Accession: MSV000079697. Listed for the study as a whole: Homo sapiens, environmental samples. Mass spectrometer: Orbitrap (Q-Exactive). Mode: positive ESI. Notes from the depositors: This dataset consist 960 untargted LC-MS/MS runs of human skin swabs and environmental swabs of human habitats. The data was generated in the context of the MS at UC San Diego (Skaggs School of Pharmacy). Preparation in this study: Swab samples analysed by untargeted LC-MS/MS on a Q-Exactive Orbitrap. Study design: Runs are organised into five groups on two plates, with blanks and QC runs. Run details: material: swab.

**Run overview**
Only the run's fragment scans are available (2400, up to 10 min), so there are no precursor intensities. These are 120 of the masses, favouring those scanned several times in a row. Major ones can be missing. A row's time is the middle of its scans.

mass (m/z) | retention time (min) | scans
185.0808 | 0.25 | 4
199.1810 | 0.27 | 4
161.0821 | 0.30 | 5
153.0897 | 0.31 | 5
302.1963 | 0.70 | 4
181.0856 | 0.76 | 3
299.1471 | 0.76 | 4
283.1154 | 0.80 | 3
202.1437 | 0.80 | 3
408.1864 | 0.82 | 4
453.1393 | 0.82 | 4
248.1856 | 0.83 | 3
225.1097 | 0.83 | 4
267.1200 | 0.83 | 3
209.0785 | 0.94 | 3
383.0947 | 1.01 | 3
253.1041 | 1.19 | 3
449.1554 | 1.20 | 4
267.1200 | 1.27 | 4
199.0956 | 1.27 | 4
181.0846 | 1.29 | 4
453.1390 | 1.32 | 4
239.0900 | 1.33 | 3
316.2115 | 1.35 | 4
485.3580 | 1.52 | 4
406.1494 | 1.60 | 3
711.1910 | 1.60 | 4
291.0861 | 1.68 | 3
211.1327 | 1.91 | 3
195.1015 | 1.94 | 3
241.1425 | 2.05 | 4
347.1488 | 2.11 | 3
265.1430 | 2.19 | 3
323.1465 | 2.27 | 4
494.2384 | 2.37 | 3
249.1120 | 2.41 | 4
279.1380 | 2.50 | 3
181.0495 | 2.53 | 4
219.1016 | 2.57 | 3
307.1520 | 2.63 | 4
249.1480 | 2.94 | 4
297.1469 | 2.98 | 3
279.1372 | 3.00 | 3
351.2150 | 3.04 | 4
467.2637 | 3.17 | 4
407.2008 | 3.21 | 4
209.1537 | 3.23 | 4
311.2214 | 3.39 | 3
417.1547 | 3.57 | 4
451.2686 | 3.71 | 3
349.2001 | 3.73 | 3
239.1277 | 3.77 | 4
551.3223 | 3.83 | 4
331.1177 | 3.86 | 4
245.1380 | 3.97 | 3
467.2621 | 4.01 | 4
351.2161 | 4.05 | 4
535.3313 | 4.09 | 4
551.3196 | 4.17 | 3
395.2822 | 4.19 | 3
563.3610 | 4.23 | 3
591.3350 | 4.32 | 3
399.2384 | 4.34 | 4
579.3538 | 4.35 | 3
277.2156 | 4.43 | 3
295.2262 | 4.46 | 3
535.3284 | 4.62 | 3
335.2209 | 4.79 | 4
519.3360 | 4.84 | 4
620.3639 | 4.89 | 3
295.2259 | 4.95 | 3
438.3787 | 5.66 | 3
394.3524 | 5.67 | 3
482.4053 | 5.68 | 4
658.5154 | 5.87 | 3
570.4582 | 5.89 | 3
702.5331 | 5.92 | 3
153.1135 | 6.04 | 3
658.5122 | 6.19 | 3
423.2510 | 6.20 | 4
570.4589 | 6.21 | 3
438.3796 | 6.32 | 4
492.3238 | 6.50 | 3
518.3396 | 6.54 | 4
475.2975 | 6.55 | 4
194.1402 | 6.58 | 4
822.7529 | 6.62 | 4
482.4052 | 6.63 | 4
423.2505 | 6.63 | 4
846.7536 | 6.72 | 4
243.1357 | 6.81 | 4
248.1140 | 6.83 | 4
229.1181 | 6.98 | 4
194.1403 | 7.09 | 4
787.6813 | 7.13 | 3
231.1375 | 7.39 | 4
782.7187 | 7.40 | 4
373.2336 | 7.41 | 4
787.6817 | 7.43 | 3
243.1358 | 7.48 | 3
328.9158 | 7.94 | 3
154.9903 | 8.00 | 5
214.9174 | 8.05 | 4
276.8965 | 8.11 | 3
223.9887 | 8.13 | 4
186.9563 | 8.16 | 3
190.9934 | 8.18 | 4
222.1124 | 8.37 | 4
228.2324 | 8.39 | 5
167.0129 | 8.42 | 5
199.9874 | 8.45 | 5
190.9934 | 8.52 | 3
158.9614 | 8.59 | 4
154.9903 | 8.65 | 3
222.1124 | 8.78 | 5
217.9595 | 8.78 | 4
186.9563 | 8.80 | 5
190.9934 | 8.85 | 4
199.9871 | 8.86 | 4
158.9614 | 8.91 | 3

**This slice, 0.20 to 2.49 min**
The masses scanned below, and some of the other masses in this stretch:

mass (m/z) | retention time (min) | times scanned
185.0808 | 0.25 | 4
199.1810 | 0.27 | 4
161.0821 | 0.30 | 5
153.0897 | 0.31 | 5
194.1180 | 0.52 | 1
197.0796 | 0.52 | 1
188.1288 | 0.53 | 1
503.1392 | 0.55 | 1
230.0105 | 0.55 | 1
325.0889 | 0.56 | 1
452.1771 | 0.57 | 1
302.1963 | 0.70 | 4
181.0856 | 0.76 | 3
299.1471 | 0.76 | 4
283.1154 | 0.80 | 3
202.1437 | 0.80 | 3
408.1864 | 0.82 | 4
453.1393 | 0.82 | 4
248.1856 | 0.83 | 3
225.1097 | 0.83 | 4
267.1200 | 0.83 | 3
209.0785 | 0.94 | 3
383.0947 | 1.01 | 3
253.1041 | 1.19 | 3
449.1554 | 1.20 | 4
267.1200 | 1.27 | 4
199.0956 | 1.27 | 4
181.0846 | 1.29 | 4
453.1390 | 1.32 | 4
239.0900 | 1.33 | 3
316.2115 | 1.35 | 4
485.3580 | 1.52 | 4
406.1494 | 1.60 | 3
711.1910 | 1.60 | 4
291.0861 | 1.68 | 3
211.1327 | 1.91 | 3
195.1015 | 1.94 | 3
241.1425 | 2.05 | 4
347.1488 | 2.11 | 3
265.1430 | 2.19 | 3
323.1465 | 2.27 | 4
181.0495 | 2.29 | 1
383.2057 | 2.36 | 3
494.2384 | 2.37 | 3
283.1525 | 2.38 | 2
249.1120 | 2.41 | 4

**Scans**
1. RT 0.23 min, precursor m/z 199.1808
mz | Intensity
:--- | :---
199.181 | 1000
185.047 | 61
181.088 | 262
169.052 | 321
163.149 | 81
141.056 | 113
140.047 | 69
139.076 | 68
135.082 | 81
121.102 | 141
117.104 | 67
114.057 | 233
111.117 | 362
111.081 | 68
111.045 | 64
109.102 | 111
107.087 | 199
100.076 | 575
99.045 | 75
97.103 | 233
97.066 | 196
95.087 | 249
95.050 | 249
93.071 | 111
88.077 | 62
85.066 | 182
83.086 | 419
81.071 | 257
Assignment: Ion formula probably C11H23N2O+. This ion alone may not settle the call.

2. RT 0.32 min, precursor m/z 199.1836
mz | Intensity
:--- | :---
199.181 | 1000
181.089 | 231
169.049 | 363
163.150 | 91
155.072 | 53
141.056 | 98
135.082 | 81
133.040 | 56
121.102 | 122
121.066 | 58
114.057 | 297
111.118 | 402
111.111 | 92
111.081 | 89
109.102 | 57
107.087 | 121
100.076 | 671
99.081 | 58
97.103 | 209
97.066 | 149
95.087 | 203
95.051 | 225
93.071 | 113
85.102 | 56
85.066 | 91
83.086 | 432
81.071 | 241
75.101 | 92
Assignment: Unknown.

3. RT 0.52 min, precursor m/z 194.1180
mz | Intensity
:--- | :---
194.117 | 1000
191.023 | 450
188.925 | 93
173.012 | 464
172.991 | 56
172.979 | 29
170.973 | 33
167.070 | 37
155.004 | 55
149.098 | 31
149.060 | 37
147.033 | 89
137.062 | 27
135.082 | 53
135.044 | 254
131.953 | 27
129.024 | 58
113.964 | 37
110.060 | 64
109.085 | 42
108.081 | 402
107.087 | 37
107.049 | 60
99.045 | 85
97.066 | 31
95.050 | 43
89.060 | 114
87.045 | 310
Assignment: Composition C11H16NO2+; not identified further. This scan alone may not settle the call.

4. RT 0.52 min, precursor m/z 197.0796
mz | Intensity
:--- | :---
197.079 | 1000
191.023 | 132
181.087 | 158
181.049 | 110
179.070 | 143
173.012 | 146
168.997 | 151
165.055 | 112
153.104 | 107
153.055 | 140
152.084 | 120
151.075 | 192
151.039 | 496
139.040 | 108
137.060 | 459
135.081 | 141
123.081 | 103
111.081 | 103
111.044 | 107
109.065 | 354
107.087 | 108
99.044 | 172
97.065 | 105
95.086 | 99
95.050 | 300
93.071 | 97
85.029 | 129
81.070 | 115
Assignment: Losses from the precursor: H2O to 179.070, CH2O2 to 151.075, C2H6O to 151.039, C2H4O2 to 137.060. Small ions: 153.055 C8H9O3+, 139.040 C7H7O3+, 111.081 C7H11O+, 111.044 C6H7O2+, 109.065 C7H9O+, 99.044 C5H7O2+, 97.065 C6H9O+, 95.086 C7H11+, 95.050 C6H7O+, 85.029 C4H5O2+, 81.070 C6H9+.

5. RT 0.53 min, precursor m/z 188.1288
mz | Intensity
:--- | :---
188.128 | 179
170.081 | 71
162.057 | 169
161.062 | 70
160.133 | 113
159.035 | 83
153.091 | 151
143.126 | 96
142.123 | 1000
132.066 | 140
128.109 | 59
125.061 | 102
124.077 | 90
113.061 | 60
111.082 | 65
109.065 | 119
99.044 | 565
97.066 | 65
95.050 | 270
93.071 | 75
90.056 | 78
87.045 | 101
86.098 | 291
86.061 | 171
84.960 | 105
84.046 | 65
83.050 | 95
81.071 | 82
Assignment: Ion C9H18NO3+, likely [M+H]+ of C9H17NO3; structure open.
Peak formulas, by exact mass: 188.128: C9H18NO3+ (precursor); 160.133: C8H18NO2+ loss of CO; 142.123: C8H16NO+ loss of CH2O2; 132.066: C5H10NO3+ loss of C4H8; 109.065: C7H9O+; 99.044: C5H7O2+ loss of C4H11NO; 95.050: C6H7O+; 90.056: C3H8NO2+ loss of C6H10O; 87.045: C4H7O2+ loss of C5H11NO; 86.061: C4H8NO+ loss of C5H10O2; 83.050: C5H7O+ loss of C4H11NO2

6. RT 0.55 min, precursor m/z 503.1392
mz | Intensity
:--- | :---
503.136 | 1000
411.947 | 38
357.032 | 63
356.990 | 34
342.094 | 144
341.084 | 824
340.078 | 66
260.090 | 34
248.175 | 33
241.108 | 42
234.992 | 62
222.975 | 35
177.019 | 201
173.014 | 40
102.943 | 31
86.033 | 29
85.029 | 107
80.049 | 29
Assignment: Ion formula probably C19H28NaO14+. This scan alone may not settle the call.
Peak formulas, by exact mass: 503.136: C19H28NaO14+ (precursor); 357.032: C10H13O14+ loss of C9H15Na; 341.084: C13H18NaO9+ loss of C6H10O5; 241.108: C12H17O5+; 177.019: C9H5O4+; 85.029: C4H5O2+
Chance of each structure for C19H28O14 [M+Na]+: COc1cc(O)cc(OC2OC(CO)C(O)C(O)C2O)c1OC1OC(CO)C(O)C(O)C1O (in silico) (0.07); COc1c(OC2OC(CO)C(O)C(O)C2O)ccc(OC2OC(CO)C(O)C(O)C2O)c1O (in silico) (0.03); something else (0.90)

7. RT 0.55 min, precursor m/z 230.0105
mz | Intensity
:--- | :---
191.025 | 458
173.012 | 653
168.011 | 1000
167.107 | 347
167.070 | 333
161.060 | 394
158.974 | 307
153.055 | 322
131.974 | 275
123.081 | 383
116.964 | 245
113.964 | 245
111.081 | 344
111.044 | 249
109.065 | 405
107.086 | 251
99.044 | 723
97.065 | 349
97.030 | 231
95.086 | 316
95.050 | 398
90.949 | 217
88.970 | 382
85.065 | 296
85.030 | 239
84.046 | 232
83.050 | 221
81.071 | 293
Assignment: Small ions: 111.044 C6H7O2+, 99.044 C5H7O2+, 95.050 C6H7O+.

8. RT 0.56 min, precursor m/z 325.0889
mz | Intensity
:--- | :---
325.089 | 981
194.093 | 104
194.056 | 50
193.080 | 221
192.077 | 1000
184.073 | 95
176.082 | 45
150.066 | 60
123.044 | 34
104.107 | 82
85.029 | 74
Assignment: Ion formula probably C13H18NaO8+.
Peak formulas, by exact mass: 325.089: C13H18NaO8+ (precursor); 85.029: C4H5O2+

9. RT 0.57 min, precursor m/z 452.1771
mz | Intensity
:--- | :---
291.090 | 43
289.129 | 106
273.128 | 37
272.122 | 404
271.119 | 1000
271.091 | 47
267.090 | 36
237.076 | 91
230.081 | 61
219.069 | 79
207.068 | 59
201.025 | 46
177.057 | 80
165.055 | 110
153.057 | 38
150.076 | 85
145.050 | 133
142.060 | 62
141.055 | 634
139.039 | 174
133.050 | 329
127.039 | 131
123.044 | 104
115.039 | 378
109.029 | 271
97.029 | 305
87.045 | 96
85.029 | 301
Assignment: Tentatively COc1cc(OC2OC(COC3OCC(O)(CO)C3O)C(O)C(O)C2O)ccc1O or a related isomer (C18H26O12, [M+NH4]+).
Peak formulas, by exact mass: 289.129: C13H21O7+ loss of C5H9NO5; 271.119: C13H19O6+ loss of C5H11NO6; 237.076: C12H13O5+; 230.081: C13H12NO3+; 165.055: C9H9O3+; 150.076: C5H12NO4+; 145.050: C6H9O4+; 141.055: C7H9O3+; 139.039: C7H7O3+; 133.050: C5H9O4+; 127.039: C6H7O3+; 123.044: C7H7O2+; 115.039: C5H7O3+; 109.029: C6H5O2+; 97.029: C5H5O2+; 87.045: C4H7O2+; 85.029: C4H5O2+

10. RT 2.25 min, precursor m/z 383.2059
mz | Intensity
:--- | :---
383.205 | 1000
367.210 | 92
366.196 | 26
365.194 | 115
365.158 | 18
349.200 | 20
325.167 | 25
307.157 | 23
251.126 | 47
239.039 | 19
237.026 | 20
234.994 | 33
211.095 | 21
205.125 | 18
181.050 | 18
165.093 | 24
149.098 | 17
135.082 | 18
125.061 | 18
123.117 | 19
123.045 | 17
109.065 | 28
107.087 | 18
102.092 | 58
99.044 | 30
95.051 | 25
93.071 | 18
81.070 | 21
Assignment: Ion formula probably C18H32NaO7+. This scan alone may not settle the call.

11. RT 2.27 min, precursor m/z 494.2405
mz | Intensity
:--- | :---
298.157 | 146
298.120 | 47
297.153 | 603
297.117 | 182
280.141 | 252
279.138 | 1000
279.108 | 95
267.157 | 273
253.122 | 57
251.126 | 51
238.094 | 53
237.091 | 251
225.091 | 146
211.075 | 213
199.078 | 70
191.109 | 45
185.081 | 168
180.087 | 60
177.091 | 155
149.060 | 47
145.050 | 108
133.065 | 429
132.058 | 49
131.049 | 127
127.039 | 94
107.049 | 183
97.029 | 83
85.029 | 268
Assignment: Ion C25H36NO9+, likely [M+NH4]+ of C25H32O9; structure open.
Peak formulas, by exact mass: 297.153: C12H25O8+ loss of C13H11NO; 297.117: C11H21O9+ loss of C14H15N; 279.108: C11H19O8+; 253.122: C17H17O2+; 237.091: C16H13O2+; 225.091: C15H13O2+; 211.075: C14H11O2+; 185.081: C9H13O4+; 180.087: C6H14NO5+; 177.091: C11H13O2+; 149.060: C9H9O2+; 145.050: C6H9O4+; 133.065: C9H9O+; 131.049: C9H7O+; 127.039: C6H7O3+; 107.049: C7H7O+; 97.029: C5H5O2+; 85.029: C4H5O2+

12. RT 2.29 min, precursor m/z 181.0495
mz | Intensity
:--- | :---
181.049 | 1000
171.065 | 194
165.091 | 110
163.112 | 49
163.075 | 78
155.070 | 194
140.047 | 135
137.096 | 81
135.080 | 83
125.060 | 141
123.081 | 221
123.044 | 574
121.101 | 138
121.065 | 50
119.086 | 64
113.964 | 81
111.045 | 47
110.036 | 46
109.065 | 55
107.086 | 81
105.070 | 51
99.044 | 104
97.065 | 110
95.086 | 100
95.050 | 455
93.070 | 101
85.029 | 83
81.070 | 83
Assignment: [M+H-H2O]+ of C9H10O5; probably Syringic acid, COc1cc(C(=O)O)cc(OC)c1O or a near isomer.
Peak formulas, by exact mass: 181.049: C9H9O4+ (precursor); 140.047: C7H8O3+•; 125.060: C7H9O2+ loss of C2O2; 123.044: C7H7O2+ loss of C2H2O2; 111.045: C6H7O2+ loss of C3H2O2; 109.065: C7H9O+ loss of C2O3; 99.044: C5H7O2+ loss of C4H2O2; 97.065: C6H9O+ loss of C3O3; 95.050: C6H7O+ loss of C3H2O3; 93.070: C7H9+ loss of C2O4; 85.029: C4H5O2+ loss of C5H4O2; 81.070: C6H9+ loss of C3O4
Chance of each structure for C9H10O5 [M+H-H2O]+: Syringic acid, COc1cc(C(=O)O)cc(OC)c1O (0.37); 3-Hydroxy-4,5-dimethoxybenzoic acid, COc1cc(C(=O)O)cc(O)c1OC (0.04); something else (0.59)

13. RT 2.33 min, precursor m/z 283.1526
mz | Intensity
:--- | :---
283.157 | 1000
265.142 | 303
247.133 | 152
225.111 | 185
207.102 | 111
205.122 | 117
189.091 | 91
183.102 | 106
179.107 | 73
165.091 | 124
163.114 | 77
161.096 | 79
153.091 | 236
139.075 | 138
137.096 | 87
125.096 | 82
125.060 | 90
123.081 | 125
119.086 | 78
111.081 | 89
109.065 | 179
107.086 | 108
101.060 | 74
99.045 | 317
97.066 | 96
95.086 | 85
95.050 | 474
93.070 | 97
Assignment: Losses from the precursor: H2O to 265.142, 2 H2O to 247.133. Small ions: 137.096 C9H13O+, 125.060 C7H9O2+, 119.086 C9H11+, 111.081 C7H11O+, 109.065 C7H9O+, 107.086 C8H11+, 101.060 C5H9O2+, 99.045 C5H7O2+, 95.086 C7H11+, 95.050 C6H7O+, 93.070 C7H9+.

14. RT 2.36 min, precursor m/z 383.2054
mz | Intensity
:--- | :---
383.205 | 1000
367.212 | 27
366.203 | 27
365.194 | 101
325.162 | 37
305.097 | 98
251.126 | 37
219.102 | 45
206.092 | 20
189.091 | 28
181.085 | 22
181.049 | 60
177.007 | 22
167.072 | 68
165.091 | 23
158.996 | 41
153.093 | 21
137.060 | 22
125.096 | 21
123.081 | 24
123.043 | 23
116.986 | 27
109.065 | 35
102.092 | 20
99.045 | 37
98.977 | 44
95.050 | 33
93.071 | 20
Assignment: Ion formula probably C18H32NaO7+. This scan alone may not settle the call.

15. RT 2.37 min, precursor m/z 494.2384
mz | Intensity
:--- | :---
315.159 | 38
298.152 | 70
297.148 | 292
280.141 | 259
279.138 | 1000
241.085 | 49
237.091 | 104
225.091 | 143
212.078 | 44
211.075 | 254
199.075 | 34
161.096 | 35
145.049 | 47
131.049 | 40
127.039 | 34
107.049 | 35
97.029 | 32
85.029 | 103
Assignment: Ion C25H36NO9+, likely [M+NH4]+ of C25H32O9; structure open.

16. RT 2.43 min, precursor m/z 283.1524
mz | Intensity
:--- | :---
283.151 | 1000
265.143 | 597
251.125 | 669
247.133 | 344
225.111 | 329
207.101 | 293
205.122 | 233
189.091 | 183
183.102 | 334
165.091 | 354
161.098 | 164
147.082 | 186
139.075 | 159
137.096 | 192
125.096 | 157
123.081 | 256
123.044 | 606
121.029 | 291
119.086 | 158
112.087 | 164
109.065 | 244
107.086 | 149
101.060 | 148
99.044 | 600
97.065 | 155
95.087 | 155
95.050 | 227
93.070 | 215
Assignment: Losses from the precursor: H2O to 265.143, 2 H2O to 247.133. Small ions: 137.096 C9H13O+, 119.086 C9H11+, 109.065 C7H9O+, 107.086 C8H11+, 101.060 C5H9O2+, 99.044 C5H7O2+, 97.065 C6H9O+, 93.070 C7H9+.

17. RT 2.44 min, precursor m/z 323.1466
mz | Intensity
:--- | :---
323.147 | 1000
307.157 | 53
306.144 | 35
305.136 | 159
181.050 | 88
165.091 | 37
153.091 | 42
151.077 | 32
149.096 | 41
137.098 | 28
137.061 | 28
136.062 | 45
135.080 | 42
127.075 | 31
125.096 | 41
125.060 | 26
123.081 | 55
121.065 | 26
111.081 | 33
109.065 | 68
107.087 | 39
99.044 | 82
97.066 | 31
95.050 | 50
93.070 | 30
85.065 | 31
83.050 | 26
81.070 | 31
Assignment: Ion C15H24NaO6+, likely [M+Na]+ of C15H24O6; structure open.
Peak formulas, by exact mass: 323.147: C15H24NaO6+ (precursor); 306.144: C15H23NaO5+•; 305.136: C15H22NaO5+ loss of H2O; 181.050: C9H9O4+; 165.091: C10H13O2+ loss of C5H11NaO4; 127.075: C7H11O2+ loss of C8H13NaO4; 125.060: C7H9O2+ loss of C8H15NaO4; 121.065: C8H9O+; 111.081: C7H11O+; 109.065: C7H9O+; 99.044: C5H7O2+; 95.050: C6H7O+; 93.070: C7H9+; 85.065: C5H9O+; 83.050: C5H7O+; 81.070: C6H9+

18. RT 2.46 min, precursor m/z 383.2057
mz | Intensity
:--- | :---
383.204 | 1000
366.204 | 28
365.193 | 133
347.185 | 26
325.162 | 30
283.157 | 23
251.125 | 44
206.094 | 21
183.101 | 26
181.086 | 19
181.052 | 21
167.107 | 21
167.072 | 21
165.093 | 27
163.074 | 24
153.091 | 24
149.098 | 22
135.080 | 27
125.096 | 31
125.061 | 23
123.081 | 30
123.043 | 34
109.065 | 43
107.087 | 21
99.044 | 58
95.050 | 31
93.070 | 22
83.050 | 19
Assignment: Ion formula probably C18H32NaO7+.
Peak formulas, by exact mass: 383.204: C18H32NaO7+ (precursor); 365.193: C18H30NaO6+ loss of H2O; 325.162: C15H26NaO6+ loss of C3H6O; 251.125: C12H20NaO4+ loss of C6H12O3; 206.094: C12H14O3+•; 183.101: C10H15O3+; 181.086: C10H13O3+; 167.107: C10H15O2+; 125.061: C7H9O2+; 123.043: C7H7O2+; 109.065: C7H9O+; 99.044: C5H7O2+; 95.050: C6H7O+; 93.070: C7H9+; 83.050: C5H7O+

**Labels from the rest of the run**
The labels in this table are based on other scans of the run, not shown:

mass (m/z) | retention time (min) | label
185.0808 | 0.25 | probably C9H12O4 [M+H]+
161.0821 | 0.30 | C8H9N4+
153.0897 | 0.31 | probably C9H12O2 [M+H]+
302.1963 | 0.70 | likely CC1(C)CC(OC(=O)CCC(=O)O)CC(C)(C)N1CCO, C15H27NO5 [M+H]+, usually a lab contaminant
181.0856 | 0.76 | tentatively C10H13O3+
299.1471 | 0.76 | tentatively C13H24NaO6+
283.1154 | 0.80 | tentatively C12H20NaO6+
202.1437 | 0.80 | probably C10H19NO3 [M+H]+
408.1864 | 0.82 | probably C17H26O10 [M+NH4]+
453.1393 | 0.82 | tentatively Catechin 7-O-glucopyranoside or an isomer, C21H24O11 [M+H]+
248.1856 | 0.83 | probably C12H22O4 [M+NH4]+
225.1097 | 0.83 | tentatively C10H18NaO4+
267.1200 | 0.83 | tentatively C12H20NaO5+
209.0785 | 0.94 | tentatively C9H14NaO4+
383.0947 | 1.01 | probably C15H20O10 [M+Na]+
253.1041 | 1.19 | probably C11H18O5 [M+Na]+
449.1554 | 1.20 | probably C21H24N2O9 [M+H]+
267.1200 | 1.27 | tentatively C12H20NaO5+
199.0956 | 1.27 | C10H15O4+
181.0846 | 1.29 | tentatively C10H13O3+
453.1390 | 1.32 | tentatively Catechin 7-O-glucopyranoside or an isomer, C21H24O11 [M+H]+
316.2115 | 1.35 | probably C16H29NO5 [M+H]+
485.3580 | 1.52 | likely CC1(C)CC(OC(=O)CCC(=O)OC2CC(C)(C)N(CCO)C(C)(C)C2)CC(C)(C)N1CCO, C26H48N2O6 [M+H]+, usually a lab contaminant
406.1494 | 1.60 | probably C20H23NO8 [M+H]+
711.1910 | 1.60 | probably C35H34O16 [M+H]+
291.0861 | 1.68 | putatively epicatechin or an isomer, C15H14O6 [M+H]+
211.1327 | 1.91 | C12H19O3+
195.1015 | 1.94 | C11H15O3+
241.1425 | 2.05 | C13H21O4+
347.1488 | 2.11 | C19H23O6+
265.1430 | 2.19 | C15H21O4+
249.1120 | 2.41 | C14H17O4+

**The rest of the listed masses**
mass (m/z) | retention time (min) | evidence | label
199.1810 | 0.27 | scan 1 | tentatively C11H23N2O+
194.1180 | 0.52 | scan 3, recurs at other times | probably C11H16NO2+ (perhaps background, or a peak's tail)
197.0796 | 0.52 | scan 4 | not assigned
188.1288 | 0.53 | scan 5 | probably C9H17NO3 [M+H]+
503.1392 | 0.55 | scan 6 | tentatively C19H28NaO14+
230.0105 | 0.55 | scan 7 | not assigned
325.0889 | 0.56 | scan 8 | tentatively C13H18NaO8+
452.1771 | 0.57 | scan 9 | tentatively COc1cc(OC2OC(COC3OCC(O)(CO)C3O)C(O)C(O)C2O)ccc1O or an isomer, C18H26O12 [M+NH4]+
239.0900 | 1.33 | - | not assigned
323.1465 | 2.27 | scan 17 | probably C15H24O6 [M+Na]+
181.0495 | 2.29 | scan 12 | likely Syringic acid or an isomer, C9H10O5 [M+H-H2O]+
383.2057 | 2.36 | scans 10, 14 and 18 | tentatively C18H32NaO7+
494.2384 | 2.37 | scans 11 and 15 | probably C25H32O9 [M+NH4]+
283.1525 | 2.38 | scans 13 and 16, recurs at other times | not assigned (perhaps background, or a peak's tail)